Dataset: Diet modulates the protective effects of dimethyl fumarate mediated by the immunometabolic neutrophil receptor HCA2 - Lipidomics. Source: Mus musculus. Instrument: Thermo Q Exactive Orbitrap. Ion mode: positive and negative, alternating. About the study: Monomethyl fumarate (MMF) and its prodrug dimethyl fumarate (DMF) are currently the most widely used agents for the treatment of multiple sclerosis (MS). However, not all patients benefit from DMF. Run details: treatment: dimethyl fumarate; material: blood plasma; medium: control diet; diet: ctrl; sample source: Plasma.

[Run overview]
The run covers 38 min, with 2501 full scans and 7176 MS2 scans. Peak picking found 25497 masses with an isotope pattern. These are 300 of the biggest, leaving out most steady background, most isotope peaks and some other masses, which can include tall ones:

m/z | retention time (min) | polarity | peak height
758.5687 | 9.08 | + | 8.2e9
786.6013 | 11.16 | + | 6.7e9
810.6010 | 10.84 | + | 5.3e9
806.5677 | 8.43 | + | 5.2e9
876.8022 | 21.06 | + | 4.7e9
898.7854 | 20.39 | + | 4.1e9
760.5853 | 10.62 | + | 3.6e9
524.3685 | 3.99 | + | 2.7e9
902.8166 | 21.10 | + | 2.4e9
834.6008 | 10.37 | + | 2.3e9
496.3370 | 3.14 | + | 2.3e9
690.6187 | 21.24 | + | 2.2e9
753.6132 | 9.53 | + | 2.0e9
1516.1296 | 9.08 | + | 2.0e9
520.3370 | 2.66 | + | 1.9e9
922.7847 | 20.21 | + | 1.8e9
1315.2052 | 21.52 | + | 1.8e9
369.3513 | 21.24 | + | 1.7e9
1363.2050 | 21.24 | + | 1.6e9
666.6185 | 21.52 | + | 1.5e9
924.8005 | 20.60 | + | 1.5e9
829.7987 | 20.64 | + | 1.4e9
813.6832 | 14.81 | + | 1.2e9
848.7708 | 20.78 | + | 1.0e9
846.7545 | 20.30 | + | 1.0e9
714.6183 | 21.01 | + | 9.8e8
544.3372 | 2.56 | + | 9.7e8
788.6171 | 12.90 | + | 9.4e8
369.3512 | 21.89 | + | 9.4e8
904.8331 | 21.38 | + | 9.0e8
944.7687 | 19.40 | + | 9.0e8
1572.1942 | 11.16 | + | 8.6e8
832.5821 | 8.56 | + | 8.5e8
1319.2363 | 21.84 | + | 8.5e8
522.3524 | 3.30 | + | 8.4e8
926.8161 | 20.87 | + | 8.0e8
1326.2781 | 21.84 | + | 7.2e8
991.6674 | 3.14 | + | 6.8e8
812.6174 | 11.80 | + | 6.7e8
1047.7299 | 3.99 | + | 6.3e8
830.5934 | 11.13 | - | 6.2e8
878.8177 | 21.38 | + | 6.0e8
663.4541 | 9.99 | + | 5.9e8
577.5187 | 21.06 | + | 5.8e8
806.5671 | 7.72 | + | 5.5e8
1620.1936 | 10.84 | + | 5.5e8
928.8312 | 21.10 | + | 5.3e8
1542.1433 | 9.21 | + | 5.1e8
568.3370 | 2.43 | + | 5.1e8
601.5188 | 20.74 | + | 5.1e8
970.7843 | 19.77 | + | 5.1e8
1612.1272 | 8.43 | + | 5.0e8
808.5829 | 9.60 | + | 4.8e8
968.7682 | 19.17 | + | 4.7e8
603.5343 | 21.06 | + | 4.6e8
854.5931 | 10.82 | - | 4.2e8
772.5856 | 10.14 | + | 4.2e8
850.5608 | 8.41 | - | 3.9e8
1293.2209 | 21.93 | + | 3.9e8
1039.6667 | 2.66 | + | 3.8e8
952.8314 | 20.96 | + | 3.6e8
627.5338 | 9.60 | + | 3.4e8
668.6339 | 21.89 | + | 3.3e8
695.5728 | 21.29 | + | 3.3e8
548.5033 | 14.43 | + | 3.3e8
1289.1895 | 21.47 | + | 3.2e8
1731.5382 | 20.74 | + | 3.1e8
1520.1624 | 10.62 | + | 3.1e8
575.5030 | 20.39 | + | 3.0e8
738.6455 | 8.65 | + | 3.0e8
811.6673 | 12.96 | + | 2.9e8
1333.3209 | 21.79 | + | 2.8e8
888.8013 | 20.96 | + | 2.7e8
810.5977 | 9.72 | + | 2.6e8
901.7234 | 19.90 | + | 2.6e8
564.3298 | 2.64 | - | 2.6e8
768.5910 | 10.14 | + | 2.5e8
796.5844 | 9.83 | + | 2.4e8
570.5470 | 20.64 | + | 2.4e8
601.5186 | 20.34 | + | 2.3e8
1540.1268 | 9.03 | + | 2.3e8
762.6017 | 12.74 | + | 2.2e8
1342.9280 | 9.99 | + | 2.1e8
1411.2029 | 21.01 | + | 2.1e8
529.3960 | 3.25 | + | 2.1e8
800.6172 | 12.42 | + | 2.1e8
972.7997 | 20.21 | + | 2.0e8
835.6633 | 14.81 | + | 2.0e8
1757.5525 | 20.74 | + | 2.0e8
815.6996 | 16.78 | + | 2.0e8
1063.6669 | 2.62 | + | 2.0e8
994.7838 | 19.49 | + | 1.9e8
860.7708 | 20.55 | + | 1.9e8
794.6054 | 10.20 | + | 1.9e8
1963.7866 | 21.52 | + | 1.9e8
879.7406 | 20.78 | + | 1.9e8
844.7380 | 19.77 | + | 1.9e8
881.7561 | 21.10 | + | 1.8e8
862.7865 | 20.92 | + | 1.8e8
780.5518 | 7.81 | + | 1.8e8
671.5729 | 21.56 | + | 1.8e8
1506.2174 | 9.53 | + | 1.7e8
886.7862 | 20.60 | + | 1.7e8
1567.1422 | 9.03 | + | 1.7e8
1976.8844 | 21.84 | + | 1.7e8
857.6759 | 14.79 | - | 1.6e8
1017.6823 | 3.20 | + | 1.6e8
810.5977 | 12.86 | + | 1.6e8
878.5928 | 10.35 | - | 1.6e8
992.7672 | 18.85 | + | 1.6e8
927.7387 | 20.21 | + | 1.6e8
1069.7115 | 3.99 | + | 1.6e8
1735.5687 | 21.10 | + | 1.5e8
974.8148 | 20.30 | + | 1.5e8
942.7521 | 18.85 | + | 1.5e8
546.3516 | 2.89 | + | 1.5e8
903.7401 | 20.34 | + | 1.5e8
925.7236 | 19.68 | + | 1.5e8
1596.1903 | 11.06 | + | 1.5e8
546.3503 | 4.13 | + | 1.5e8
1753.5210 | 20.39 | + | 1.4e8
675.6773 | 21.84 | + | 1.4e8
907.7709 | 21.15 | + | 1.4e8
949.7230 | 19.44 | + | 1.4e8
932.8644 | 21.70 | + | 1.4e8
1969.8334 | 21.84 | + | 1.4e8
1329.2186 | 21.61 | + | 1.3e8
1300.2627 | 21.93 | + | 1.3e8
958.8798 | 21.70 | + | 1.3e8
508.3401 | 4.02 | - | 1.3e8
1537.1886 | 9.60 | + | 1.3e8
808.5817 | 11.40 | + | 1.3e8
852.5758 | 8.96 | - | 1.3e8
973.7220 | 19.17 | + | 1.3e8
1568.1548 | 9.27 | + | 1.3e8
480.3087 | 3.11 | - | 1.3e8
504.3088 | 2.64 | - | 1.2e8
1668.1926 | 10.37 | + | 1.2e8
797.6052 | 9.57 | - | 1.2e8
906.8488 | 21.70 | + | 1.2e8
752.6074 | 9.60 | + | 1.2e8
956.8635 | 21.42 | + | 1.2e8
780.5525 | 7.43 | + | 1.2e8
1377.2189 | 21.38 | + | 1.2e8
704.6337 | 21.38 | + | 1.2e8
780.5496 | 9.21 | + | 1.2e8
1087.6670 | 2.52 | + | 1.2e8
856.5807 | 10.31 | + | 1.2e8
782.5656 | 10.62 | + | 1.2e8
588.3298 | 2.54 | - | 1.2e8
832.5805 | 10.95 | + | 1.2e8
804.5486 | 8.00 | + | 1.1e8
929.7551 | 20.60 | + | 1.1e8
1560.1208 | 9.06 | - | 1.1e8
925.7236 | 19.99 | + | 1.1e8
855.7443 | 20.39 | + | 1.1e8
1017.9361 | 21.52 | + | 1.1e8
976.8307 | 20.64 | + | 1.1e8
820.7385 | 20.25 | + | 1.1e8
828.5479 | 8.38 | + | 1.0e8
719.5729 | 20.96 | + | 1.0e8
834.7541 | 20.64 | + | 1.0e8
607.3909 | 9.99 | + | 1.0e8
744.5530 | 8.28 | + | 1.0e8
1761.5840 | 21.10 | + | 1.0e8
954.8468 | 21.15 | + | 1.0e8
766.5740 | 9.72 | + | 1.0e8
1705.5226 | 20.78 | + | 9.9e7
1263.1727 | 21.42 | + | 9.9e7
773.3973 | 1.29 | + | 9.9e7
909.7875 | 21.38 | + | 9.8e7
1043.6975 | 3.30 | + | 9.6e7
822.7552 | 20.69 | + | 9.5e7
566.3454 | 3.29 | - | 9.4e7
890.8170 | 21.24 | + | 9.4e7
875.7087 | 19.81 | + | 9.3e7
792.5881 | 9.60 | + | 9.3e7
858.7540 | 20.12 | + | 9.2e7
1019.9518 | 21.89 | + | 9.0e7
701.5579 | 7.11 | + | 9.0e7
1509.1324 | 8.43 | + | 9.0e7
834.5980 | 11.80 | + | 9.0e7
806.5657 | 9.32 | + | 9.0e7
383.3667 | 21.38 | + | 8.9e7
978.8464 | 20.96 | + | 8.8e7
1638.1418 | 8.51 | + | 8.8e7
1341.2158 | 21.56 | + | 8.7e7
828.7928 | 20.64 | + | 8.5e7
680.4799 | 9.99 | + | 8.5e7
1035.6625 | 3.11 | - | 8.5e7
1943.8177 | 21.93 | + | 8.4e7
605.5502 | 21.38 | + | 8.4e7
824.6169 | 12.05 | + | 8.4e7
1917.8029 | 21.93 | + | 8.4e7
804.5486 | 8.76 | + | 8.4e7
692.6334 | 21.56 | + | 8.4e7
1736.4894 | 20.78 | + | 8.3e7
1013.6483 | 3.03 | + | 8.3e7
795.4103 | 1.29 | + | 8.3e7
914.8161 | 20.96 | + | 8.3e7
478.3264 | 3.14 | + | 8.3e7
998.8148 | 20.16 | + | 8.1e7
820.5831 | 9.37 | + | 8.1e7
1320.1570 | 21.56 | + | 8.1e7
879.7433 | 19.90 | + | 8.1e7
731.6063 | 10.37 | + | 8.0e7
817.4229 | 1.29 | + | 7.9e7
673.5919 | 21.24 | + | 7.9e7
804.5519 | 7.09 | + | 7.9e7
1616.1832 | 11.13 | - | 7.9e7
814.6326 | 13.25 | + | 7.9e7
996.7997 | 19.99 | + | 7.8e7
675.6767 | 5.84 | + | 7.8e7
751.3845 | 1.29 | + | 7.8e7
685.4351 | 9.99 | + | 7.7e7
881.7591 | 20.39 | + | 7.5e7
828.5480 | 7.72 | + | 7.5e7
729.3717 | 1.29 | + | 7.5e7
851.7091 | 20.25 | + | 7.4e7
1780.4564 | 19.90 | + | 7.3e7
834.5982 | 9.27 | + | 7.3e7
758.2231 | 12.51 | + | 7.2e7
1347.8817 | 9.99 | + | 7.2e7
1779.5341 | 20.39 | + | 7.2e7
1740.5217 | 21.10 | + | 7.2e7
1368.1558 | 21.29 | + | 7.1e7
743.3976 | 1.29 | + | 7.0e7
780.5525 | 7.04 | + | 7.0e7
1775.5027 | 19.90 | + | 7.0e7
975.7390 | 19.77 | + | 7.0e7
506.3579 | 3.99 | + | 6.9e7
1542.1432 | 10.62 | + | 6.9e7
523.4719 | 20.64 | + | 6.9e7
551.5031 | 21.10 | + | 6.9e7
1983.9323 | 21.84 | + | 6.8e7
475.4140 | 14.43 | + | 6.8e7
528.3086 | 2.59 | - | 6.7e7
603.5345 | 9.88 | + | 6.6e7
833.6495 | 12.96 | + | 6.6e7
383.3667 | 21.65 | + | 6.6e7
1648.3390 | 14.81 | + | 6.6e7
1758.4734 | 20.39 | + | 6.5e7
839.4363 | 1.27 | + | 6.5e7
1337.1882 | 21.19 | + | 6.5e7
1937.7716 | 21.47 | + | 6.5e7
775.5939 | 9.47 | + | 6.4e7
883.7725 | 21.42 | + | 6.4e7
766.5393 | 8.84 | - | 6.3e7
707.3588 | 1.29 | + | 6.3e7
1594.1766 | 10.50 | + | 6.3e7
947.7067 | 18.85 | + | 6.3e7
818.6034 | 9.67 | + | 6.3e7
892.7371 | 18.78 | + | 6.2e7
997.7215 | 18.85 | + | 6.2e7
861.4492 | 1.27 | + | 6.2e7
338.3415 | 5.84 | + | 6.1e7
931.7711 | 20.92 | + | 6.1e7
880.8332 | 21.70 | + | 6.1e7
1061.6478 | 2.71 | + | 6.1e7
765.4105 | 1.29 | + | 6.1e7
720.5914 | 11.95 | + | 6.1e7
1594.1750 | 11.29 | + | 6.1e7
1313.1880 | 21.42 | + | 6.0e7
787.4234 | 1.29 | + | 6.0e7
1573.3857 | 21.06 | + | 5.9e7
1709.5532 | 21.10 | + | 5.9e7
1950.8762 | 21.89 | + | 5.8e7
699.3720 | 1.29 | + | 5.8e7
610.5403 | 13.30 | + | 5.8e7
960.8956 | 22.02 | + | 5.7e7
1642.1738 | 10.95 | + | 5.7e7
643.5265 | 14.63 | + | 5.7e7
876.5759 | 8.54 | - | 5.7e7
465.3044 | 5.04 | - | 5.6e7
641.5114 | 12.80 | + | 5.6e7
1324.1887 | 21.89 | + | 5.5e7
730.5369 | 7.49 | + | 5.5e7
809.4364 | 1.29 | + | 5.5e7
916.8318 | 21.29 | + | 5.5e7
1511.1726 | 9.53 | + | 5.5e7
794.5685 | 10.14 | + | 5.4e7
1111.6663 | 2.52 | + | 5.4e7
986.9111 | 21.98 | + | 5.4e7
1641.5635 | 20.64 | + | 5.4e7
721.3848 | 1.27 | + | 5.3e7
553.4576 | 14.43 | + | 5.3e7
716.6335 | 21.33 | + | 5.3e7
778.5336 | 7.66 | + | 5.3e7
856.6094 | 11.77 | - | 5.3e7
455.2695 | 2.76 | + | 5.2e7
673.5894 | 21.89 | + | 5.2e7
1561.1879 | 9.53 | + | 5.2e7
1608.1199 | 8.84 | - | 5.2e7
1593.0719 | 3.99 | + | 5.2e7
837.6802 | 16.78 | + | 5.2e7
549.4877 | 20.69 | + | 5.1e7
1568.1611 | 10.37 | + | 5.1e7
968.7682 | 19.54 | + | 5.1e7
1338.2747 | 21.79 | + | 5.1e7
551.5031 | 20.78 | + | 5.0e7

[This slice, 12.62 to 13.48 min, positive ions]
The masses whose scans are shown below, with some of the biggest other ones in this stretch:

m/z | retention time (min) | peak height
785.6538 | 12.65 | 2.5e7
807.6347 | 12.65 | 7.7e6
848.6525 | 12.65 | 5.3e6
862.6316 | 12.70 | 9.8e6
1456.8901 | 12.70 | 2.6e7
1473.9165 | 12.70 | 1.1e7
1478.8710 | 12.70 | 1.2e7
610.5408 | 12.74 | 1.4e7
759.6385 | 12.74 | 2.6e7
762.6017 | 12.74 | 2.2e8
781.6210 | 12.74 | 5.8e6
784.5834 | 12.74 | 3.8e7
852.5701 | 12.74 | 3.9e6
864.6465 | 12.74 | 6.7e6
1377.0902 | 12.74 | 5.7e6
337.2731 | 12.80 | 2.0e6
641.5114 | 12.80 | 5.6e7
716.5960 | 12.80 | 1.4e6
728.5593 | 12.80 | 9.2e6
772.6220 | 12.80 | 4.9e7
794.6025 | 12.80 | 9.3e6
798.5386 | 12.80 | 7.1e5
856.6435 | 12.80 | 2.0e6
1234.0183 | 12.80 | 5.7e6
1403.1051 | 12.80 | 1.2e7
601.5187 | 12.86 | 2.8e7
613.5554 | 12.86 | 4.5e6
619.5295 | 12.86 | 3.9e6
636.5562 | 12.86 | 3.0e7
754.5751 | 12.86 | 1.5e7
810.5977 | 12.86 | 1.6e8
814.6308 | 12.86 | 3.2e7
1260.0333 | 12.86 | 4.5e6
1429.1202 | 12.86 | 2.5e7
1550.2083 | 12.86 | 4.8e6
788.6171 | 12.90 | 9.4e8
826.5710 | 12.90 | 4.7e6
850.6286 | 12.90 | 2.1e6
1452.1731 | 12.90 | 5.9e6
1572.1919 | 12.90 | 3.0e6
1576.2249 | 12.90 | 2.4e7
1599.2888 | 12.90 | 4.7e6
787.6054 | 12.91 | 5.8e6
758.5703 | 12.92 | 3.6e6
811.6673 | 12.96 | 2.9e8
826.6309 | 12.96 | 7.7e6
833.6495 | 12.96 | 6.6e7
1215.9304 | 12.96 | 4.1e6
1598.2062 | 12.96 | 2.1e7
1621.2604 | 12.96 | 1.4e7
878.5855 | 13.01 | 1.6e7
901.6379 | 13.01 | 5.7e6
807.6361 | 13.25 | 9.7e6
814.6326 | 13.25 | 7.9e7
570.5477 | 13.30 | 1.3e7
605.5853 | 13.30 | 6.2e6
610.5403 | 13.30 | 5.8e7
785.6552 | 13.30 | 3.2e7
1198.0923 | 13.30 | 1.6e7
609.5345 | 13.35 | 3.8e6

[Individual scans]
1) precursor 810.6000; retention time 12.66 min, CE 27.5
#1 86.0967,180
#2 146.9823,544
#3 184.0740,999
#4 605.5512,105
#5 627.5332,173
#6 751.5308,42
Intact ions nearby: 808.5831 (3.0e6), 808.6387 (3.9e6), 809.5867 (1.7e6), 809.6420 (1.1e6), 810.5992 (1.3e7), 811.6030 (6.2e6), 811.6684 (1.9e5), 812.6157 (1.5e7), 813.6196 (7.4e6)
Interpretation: Composition C44H86NNaO8P+; not identified further. Confidence 0.95. Likely class: Glycerophospholipids.
Annotated peaks:
  86.0967 C5H12N+
  146.9823 C2H5NaO4P+
  751.5308 C41H77NaO8P+ (loss of C3H9N)

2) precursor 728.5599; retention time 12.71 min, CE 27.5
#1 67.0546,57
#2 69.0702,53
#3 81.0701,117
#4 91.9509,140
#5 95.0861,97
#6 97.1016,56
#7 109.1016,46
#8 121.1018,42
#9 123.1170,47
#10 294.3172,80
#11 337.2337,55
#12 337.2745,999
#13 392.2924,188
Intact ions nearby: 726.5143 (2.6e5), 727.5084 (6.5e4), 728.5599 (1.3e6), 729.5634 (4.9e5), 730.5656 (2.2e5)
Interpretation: Composition C41H79NO7P+; not identified further. Confidence 1.00. Likely class: Glycerophospholipids.
Annotated peaks:
  67.0546 C5H7+
  69.0702 C5H9+
  81.0701 C6H9+
  95.0861 C7H11+
  97.1016 C7H13+
  109.1016 C8H13+
  121.1018 C9H13+
  123.1170 C9H15+
  294.3172 C20H40N+
  337.2745 C21H37O3+
  392.2924 C20H43NO4P+

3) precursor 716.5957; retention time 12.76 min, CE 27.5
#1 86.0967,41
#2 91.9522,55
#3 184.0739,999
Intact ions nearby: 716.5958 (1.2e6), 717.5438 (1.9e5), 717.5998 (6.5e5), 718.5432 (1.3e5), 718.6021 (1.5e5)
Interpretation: Likely the lipid PC O-33:0 (C41H84NO7P, [M+H-H2O]+). Confidence 0.71.
Annotated peaks:
  86.0967 C5H12N+
  184.0739 C5H15NO4P+

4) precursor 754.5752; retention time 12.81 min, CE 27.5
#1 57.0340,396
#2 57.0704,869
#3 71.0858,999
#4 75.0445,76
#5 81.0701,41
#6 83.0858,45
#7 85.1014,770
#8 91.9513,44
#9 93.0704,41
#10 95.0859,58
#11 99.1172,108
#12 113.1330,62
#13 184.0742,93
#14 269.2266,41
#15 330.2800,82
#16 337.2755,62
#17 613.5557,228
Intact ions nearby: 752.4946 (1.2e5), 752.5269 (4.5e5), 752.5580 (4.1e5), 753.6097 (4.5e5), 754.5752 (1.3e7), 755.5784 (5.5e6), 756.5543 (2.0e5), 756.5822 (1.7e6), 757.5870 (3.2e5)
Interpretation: Tentative composition C43H81NO7P+. Confidence 0.86. Likely class: Glycerophospholipids.
Annotated peaks:
  57.0340 C3H5O+
  57.0704 C4H9+
  71.0858 C5H11+
  75.0445 C3H7O2+
  81.0701 C6H9+
  83.0858 C6H11+
  85.1014 C6H13+
  93.0704 C7H9+
  95.0859 C7H11+
  99.1172 C7H15+
  113.1330 C8H17+
  184.0742 C5H15NO4P+
  269.2266 C20H29+
  330.2800 C22H36NO+
  337.2755 C21H37O3+
  613.5557 C41H73O3+ (loss of C2H8NO4P)

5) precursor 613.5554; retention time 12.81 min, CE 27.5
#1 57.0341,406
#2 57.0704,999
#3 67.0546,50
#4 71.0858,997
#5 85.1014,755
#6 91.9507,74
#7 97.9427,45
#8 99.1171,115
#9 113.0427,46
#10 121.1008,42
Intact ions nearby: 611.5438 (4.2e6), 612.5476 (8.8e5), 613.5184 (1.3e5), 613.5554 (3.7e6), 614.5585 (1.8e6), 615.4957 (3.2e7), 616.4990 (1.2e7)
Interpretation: Elutes with scan 4, whose fragments include this mass, so it may be a piece broken off in the ion source. From this scan alone: The ion is best explained as C41H73O3+.
Annotated peaks:
  57.0341 C3H5O+
  57.0704 C4H9+
  67.0546 C5H7+
  71.0858 C5H11+
  85.1014 C6H13+
  99.1171 C7H15+
  121.1008 C9H13+

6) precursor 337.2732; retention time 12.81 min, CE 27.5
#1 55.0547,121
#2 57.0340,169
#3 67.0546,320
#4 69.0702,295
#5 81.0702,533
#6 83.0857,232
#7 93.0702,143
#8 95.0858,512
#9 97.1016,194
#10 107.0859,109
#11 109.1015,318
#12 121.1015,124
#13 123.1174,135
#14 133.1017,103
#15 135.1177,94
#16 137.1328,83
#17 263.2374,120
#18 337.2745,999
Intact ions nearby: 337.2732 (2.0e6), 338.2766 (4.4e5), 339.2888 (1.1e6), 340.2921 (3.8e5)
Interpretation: Composition C21H37O3+; not identified further. Possibly formed in the source. Confidence 1.00.
Annotated peaks:
  55.0547 C4H7+
  57.0340 C3H5O+
  67.0546 C5H7+
  69.0702 C5H9+
  81.0702 C6H9+
  83.0857 C6H11+
  93.0702 C7H9+
  95.0858 C7H11+
  97.1016 C7H13+
  107.0859 C8H11+
  109.1015 C8H13+
  121.1015 C9H13+
  123.1174 C9H15+
  133.1017 C10H13+
  135.1177 C10H15+
  137.1328 C10H17+
  263.2374 C18H31O+ (loss of C3H6O2)
  337.2745 precursor

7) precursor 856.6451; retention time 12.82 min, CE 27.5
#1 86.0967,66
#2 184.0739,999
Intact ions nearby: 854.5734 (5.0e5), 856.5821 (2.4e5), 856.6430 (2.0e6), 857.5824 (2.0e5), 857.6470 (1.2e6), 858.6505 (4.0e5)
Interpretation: Tentatively the lipid PC 40:3;O (C48H90NO9P, [M+H]+). Confidence 0.64.
Annotated peaks:
  86.0967 C5H12N+
  184.0739 C5H15NO4P+

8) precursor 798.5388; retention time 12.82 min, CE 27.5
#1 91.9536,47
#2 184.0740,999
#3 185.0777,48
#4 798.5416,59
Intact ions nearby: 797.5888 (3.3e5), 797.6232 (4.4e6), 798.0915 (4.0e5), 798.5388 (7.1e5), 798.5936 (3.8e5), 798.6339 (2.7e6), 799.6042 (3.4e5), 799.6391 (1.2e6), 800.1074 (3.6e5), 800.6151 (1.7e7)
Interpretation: Tentative composition C45H78NNaO7P+. Confidence 0.85. Likely class: Glycerophospholipids. The spectrum may be mixed.

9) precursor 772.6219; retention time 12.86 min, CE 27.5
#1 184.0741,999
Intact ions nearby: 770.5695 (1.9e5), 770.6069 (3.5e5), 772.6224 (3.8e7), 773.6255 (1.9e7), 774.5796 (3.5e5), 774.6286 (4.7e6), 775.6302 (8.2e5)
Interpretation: [M+H]+ of PC O-36:2, C44H86NO7P. Confidence 0.96.
Annotated peaks:
  184.0741 C5H15NO4P+

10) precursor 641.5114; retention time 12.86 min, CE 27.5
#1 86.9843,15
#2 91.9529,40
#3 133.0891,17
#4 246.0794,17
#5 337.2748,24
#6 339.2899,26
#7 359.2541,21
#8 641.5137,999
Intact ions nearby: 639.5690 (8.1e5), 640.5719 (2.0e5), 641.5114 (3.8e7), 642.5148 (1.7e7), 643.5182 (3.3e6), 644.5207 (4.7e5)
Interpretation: Composition C39H70NaO5+; not identified further. Confidence 0.98. Likely class: Glycerolipids. Another ion of the same compound would help confirm this.
Annotated peaks:
  86.9843 C4NaO+
  359.2541 C21H36NaO3+
  641.5137 precursor

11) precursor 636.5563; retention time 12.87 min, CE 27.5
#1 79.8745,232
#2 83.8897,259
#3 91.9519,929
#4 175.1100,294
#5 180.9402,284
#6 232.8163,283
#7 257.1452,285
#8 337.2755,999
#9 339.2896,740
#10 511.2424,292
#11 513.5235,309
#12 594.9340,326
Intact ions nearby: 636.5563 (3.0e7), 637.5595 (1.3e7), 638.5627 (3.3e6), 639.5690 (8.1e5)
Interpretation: Appears at about the same time as scan 10, and together they fit one molecule, C39H70O5, as [M+Na]+ there and [M+NH4]+ here. So this ion is probably C39H74NO5+.

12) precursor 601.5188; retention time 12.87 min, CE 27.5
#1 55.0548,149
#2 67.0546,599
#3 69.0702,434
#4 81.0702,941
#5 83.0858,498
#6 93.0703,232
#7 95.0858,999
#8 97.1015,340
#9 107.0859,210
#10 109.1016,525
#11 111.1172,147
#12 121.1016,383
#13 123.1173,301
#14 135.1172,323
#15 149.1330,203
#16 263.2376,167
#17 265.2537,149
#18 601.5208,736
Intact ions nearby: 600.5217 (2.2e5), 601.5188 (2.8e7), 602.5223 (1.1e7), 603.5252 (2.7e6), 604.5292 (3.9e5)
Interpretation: Ion C39H69O4+, likely [M+H-H2O]+ of C39H70O5; structure open. Confidence 0.90. Likely class: Glycerolipids.
Annotated peaks:
  55.0548 C4H7+
  67.0546 C5H7+
  69.0702 C5H9+
  81.0702 C6H9+
  83.0858 C6H11+
  93.0703 C7H9+
  95.0858 C7H11+
  97.1015 C7H13+
  107.0859 C8H11+
  109.1016 C8H13+
  111.1172 C8H15+
  121.1016 C9H13+
  123.1173 C9H15+
  135.1172 C10H15+
  149.1330 C11H17+
  263.2376 C18H31O+
  265.2537 C18H33O+
  601.5208 precursor

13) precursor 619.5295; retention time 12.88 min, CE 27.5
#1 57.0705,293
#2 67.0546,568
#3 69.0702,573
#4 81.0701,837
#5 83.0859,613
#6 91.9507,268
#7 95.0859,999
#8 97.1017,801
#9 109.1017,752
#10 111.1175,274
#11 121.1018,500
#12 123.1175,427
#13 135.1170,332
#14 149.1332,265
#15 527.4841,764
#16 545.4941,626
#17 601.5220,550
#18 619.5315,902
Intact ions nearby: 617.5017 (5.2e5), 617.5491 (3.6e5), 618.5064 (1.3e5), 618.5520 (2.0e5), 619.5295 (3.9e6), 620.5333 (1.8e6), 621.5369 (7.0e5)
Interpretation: Elutes with scan 12, and together they fit one molecule, C39H70O5, as [M+H-H2O]+ there and [M+H]+ here. The ion is then C39H71O5+.
Annotated peaks:
  57.0705 C4H9+
  67.0546 C5H7+
  69.0702 C5H9+
  81.0701 C6H9+
  83.0859 C6H11+
  95.0859 C7H11+
  97.1017 C7H13+
  109.1017 C8H13+
  111.1175 C8H15+
  121.1018 C9H13+
  123.1175 C9H15+
  135.1170 C10H15+
  149.1332 C11H17+
  527.4841 C36H63O2+ (loss of C3H8O3)
  545.4941 C36H65O3+ (loss of C3H6O2)
  601.5220 C39H69O4+ (loss of H2O)
  619.5315 precursor

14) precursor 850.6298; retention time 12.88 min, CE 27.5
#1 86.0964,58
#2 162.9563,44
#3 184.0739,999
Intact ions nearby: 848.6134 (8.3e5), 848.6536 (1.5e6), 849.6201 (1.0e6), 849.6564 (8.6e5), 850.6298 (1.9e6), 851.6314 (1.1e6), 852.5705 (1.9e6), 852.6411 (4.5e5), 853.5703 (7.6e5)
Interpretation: Tentative composition C49H89NO8P+.
Annotated peaks:
  86.0964 C5H12N+
  184.0739 C5H15NO4P+

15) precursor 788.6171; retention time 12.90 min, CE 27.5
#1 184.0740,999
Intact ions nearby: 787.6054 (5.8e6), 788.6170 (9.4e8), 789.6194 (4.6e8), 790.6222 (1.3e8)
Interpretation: This mass peaks at the same time as that of scan 1, and the two masses fit one molecule, C44H86NO8P, as [M+Na]+ there and [M+H]+ here. The ion is then C44H87NO8P+.
Annotated peaks:
  184.0740 C5H15NO4P+

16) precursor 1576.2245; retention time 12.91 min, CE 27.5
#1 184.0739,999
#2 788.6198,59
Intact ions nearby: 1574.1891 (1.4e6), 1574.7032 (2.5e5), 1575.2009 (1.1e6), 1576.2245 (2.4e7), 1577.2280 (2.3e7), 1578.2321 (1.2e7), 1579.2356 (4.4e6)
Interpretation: Comes out with scan 15, and the two masses fit one molecule, C44H86NO8P, as [M+H]+ there and [2M+H]+ here. Likely the lipid PC 36:1 (C44H86NO8P, [2M+H]+). Another ion of the same compound would help confirm this. Confidence 0.88.
Annotated peaks:
  184.0739 C5H15NO4P+

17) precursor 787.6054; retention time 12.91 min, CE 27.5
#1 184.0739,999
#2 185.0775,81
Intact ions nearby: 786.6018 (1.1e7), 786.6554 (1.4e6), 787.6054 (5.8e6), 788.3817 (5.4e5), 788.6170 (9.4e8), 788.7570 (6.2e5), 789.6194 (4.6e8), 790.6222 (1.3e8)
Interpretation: Composition C44H85NO8P+; not identified further. Confidence 0.97. Likely class: Glycerophospholipids. What was isolated is the M+1 isotope of that ion.

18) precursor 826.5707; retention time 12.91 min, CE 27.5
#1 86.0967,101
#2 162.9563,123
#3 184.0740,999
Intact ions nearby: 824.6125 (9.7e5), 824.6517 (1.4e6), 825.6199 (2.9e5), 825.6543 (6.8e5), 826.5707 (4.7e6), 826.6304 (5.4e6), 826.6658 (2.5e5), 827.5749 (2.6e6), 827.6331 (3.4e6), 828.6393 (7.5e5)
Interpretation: Elutes with scan 16, and together they fit one molecule, C44H86NO8P, as [2M+H]+ there and [M+K]+ here. Likely the lipid PC 36:1 (C44H86NO8P, [M+K]+). Another ion of the same compound would help confirm this. Confidence 0.89. The spectrum may be mixed.
Annotated peaks:
  86.0967 C5H12N+
  162.9563 C2H5KO4P+

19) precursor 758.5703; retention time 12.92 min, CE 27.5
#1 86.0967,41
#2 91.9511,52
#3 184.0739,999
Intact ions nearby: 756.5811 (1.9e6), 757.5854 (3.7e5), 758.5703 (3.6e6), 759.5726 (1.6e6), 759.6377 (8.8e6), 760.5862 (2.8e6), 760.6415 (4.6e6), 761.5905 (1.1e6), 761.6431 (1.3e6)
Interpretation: Level 3: PC 34:2 | C42H80NO8P | [M+H]+.
Annotated peaks:
  86.0967 C5H12N+
  184.0739 C5H15NO4P+

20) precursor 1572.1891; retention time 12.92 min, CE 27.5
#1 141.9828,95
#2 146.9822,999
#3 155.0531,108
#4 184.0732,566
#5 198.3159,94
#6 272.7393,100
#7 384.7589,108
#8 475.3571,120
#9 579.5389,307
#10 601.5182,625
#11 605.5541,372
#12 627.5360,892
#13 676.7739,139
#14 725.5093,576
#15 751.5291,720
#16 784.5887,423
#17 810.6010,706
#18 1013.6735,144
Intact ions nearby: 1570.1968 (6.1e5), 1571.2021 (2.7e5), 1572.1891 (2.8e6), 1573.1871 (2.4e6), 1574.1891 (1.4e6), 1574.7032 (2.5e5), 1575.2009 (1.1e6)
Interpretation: Tentative composition C88H169N2O16P2+. Another ion of the same compound would help confirm this. Much of the strong signal is not assigned to this ion.

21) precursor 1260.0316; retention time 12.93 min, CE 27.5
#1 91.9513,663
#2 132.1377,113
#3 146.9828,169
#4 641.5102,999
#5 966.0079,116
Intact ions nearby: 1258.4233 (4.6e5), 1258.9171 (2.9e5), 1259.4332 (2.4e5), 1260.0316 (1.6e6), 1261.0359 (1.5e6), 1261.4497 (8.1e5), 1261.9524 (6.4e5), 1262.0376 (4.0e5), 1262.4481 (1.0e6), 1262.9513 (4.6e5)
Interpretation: Elutes with scan 12, and together they fit one molecule, C39H70O5, as [M+H-H2O]+ there and [2M+Na]+ here. The ion is then C78H140NaO10+.

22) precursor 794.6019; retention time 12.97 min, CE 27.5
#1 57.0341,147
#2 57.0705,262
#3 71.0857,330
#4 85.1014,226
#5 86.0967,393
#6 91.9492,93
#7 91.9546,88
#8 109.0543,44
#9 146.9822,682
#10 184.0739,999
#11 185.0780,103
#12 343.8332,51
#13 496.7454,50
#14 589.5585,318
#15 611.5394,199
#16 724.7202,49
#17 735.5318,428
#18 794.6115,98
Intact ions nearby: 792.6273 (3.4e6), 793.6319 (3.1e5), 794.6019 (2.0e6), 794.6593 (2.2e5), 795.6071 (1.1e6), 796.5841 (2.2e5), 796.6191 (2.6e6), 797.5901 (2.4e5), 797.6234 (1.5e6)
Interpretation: Appears at about the same time as scan 9, and together they fit one molecule, C44H86NO7P, as [M+H]+ there and [M+Na]+ here. That would make the ion C44H86NNaO7P+.
Annotated peaks:
  57.0341 C3H5O+
  57.0705 C4H9+
  71.0857 C5H11+
  85.1014 C6H13+
  86.0967 C5H12N+
  146.9822 C2H5NaO4P+
  735.5318 C41H77NaO7P+ (loss of C3H9N)
  794.6115 precursor

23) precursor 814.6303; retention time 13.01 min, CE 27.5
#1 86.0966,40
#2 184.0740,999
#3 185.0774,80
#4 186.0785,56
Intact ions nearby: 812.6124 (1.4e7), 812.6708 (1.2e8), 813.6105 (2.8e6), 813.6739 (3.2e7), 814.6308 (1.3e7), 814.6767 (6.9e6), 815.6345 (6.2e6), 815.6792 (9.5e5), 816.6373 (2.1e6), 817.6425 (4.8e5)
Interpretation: phosphatidylcholine; PC 38:2; C46H88NO8P; [M+H]+.
Annotated peaks:
  86.0966 C5H12N+
  184.0740 C5H15NO4P+

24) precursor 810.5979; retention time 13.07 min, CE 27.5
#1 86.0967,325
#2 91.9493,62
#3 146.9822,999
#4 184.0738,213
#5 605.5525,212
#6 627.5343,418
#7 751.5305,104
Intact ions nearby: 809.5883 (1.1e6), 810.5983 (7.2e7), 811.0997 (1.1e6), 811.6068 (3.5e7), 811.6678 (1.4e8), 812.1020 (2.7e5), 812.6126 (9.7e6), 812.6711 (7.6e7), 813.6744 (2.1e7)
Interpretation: Appears at about the same time as scan 15, and the two masses fit one molecule, C44H86NO8P, as [M+H]+ there and [M+Na]+ here. [M+Na]+ of PC 36:1, C44H86NO8P. Another ion of the same compound would help confirm this. Confidence 0.91.
Annotated peaks:
  86.0967 C5H12N+
  146.9822 C2H5NaO4P+
  751.5305 C41H77NaO8P+ (loss of C3H9N)

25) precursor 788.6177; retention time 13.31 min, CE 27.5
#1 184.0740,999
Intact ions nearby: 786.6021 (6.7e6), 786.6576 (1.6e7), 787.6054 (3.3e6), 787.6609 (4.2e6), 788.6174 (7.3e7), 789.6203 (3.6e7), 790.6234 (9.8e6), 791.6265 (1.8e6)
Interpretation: This mass peaks at the same time as that of scan 16, and together they fit one molecule, C44H86NO8P, as [2M+H]+ there and [M+H]+ here. So this ion is probably C44H87NO8P+.
Annotated peaks:
  184.0740 C5H15NO4P+

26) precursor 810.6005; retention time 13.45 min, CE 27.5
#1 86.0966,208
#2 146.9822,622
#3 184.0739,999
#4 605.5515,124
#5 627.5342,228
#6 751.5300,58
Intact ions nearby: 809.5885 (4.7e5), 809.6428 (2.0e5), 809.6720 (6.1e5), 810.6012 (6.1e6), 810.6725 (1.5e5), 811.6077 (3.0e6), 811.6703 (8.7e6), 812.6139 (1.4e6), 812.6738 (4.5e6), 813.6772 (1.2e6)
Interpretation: This mass peaks at the same time as that of scan 15, and together they fit one molecule, C44H86NO8P, as [M+H]+ there and [M+Na]+ here. The ion is then C44H86NNaO8P+.
Annotated peaks:
  86.0966 C5H12N+
  146.9822 C2H5NaO4P+
  751.5300 C41H77NaO8P+ (loss of C3H9N)

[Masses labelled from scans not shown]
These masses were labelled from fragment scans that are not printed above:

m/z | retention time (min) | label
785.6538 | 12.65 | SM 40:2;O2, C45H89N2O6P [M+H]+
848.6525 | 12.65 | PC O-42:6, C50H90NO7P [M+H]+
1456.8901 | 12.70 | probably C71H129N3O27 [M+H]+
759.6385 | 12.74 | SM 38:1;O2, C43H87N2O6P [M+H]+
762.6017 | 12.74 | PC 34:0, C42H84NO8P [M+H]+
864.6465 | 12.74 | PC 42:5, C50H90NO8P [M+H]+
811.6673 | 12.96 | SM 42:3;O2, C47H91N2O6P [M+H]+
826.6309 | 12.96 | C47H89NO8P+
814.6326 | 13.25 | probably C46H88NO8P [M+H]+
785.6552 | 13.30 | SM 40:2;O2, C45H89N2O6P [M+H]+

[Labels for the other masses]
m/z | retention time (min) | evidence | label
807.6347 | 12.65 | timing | probably [M+Na]+ of the molecule that gives 785.6538 (SM 40:2;O2)
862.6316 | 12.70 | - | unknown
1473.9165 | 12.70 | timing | probably [M+NH4]+ of the molecule that gives 1456.8901 (C71H129N3O27)
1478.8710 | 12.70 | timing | probably [M+Na]+ of the molecule that gives 1456.8901 (C71H129N3O27)
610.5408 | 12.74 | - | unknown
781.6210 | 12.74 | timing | probably [M+Na]+ of the molecule that gives 759.6385 (SM 38:1;O2)
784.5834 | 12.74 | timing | probably [M+Na]+ of the molecule that gives 762.6017 (PC 34:0)
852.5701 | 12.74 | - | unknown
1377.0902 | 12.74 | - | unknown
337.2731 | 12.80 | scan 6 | C21H37O3+
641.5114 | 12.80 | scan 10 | probably C39H70NaO5+, which with 619.5295, 636.5562 and 1260.0333 fits [M+Na]+ of C39H70O5
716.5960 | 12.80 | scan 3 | likely PC O-33:0, C41H84NO7P [M+H-H2O]+
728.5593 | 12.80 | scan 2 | C41H79NO7P+
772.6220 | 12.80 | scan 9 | PC O-36:2, C44H86NO7P [M+H]+
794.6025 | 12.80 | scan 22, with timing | probably [M+Na]+ of the molecule that gives 772.6220 (PC O-36:2)
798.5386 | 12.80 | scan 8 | tentatively C45H78NNaO7P+ (the spectrum may be mixed)
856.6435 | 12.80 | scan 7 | tentatively PC 40:3;O, C48H90NO9P [M+H]+
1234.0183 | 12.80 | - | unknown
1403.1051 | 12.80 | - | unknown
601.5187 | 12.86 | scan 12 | probably C39H70O5 [M+H-H2O]+
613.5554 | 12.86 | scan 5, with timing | C41H73O3+, probably an in-source fragment of the molecule that gives 754.5751 (tentatively C43H81NO7P+)
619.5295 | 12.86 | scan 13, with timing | probably [M+H]+ of the molecule that gives 641.5114 (C39H70O5)
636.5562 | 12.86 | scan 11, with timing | probably [M+NH4]+ of the molecule that gives 641.5114 (C39H70O5)
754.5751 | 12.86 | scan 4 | tentatively C43H81NO7P+
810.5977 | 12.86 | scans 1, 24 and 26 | likely PC 36:1, C44H86NO8P [M+Na]+
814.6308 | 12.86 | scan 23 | PC 38:2, C46H88NO8P [M+H]+
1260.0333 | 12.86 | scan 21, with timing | probably [2M+Na]+ of the molecule that gives 641.5114 (C39H70O5)
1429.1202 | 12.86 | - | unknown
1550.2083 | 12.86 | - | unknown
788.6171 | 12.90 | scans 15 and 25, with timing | probably [M+H]+ of the molecule that gives 810.5977 (likely PC 36:1)
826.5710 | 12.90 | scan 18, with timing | probably [M+K]+ of the molecule that gives 810.5977 (likely PC 36:1)
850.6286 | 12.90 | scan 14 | tentatively C49H89NO8P+
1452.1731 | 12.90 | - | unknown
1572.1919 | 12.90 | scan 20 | tentatively C88H169N2O16P2+ (the spectrum may be mixed)
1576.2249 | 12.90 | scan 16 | likely PC 36:1, C44H86NO8P [2M+H]+
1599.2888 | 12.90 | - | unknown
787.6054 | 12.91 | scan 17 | perhaps an isotope peak of C44H85NO8P+
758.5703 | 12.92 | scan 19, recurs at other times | PC 34:2, C42H80NO8P [M+H]+ (perhaps background, or a peak's tail)
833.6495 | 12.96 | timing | probably [M+Na]+ of the molecule that gives 811.6673 (SM 42:3;O2)
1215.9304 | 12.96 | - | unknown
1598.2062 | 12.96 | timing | probably [2M+Na]+ of the molecule that gives 1576.2249 (likely PC 36:1)
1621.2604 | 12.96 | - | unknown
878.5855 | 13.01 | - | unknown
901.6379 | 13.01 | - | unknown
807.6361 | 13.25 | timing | probably [M+Na]+ of the molecule that gives 785.6552 (SM 40:2;O2)
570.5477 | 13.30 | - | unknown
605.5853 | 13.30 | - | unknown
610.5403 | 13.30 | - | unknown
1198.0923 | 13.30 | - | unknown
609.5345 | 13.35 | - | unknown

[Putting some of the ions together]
- At 12.65 min, 2 masses probably come from one molecule, SM 40:2;O2 (C45H89N2O6P): 785.6538 [M+H]+ and 807.6347 [M+Na]+.
- At 12.70 min, 3 masses probably come from one molecule, C71H129N3O27: 1456.8901 [M+H]+, 1478.8710 [M+Na]+ and 1473.9165 [M+NH4]+.
- At 12.74 min, 2 masses probably come from one molecule, PC 34:0 (C42H84NO8P): 762.6017 [M+H]+ and 784.5834 [M+Na]+.
- At 12.74 min, 2 masses probably come from one molecule, SM 38:1;O2 (C43H87N2O6P): 759.6385 [M+H]+ and 781.6210 [M+Na]+.
- At 12.80 min, 2 masses probably come from one molecule, PC O-36:2 (C44H86NO7P): 772.6220 [M+H]+ and 794.6025 [M+Na]+.
- At 12.80 min, 4 masses probably come from one molecule, C39H70O5: 641.5114 [M+Na]+, 619.5295 [M+H]+, 636.5562 [M+NH4]+ and 1260.0333 [2M+Na]+.
- At 12.86 min, 3 masses probably come from one molecule, likely PC 36:1 (C44H86NO8P): 810.5977 [M+Na]+, 788.6171 [M+H]+ and 826.5710 [M+K]+.
- At 12.90 min, 2 masses probably come from one molecule, likely PC 36:1 (C44H86NO8P): 1576.2249 [2M+H]+ and 1598.2062 [2M+Na]+.
- At 12.96 min, 2 masses probably come from one molecule, SM 42:3;O2 (C47H91N2O6P): 811.6673 [M+H]+ and 833.6495 [M+Na]+.
- At 13.30 min, 2 masses probably come from one molecule, SM 40:2;O2 (C45H89N2O6P): 785.6552 [M+H]+ and 807.6361 [M+Na]+.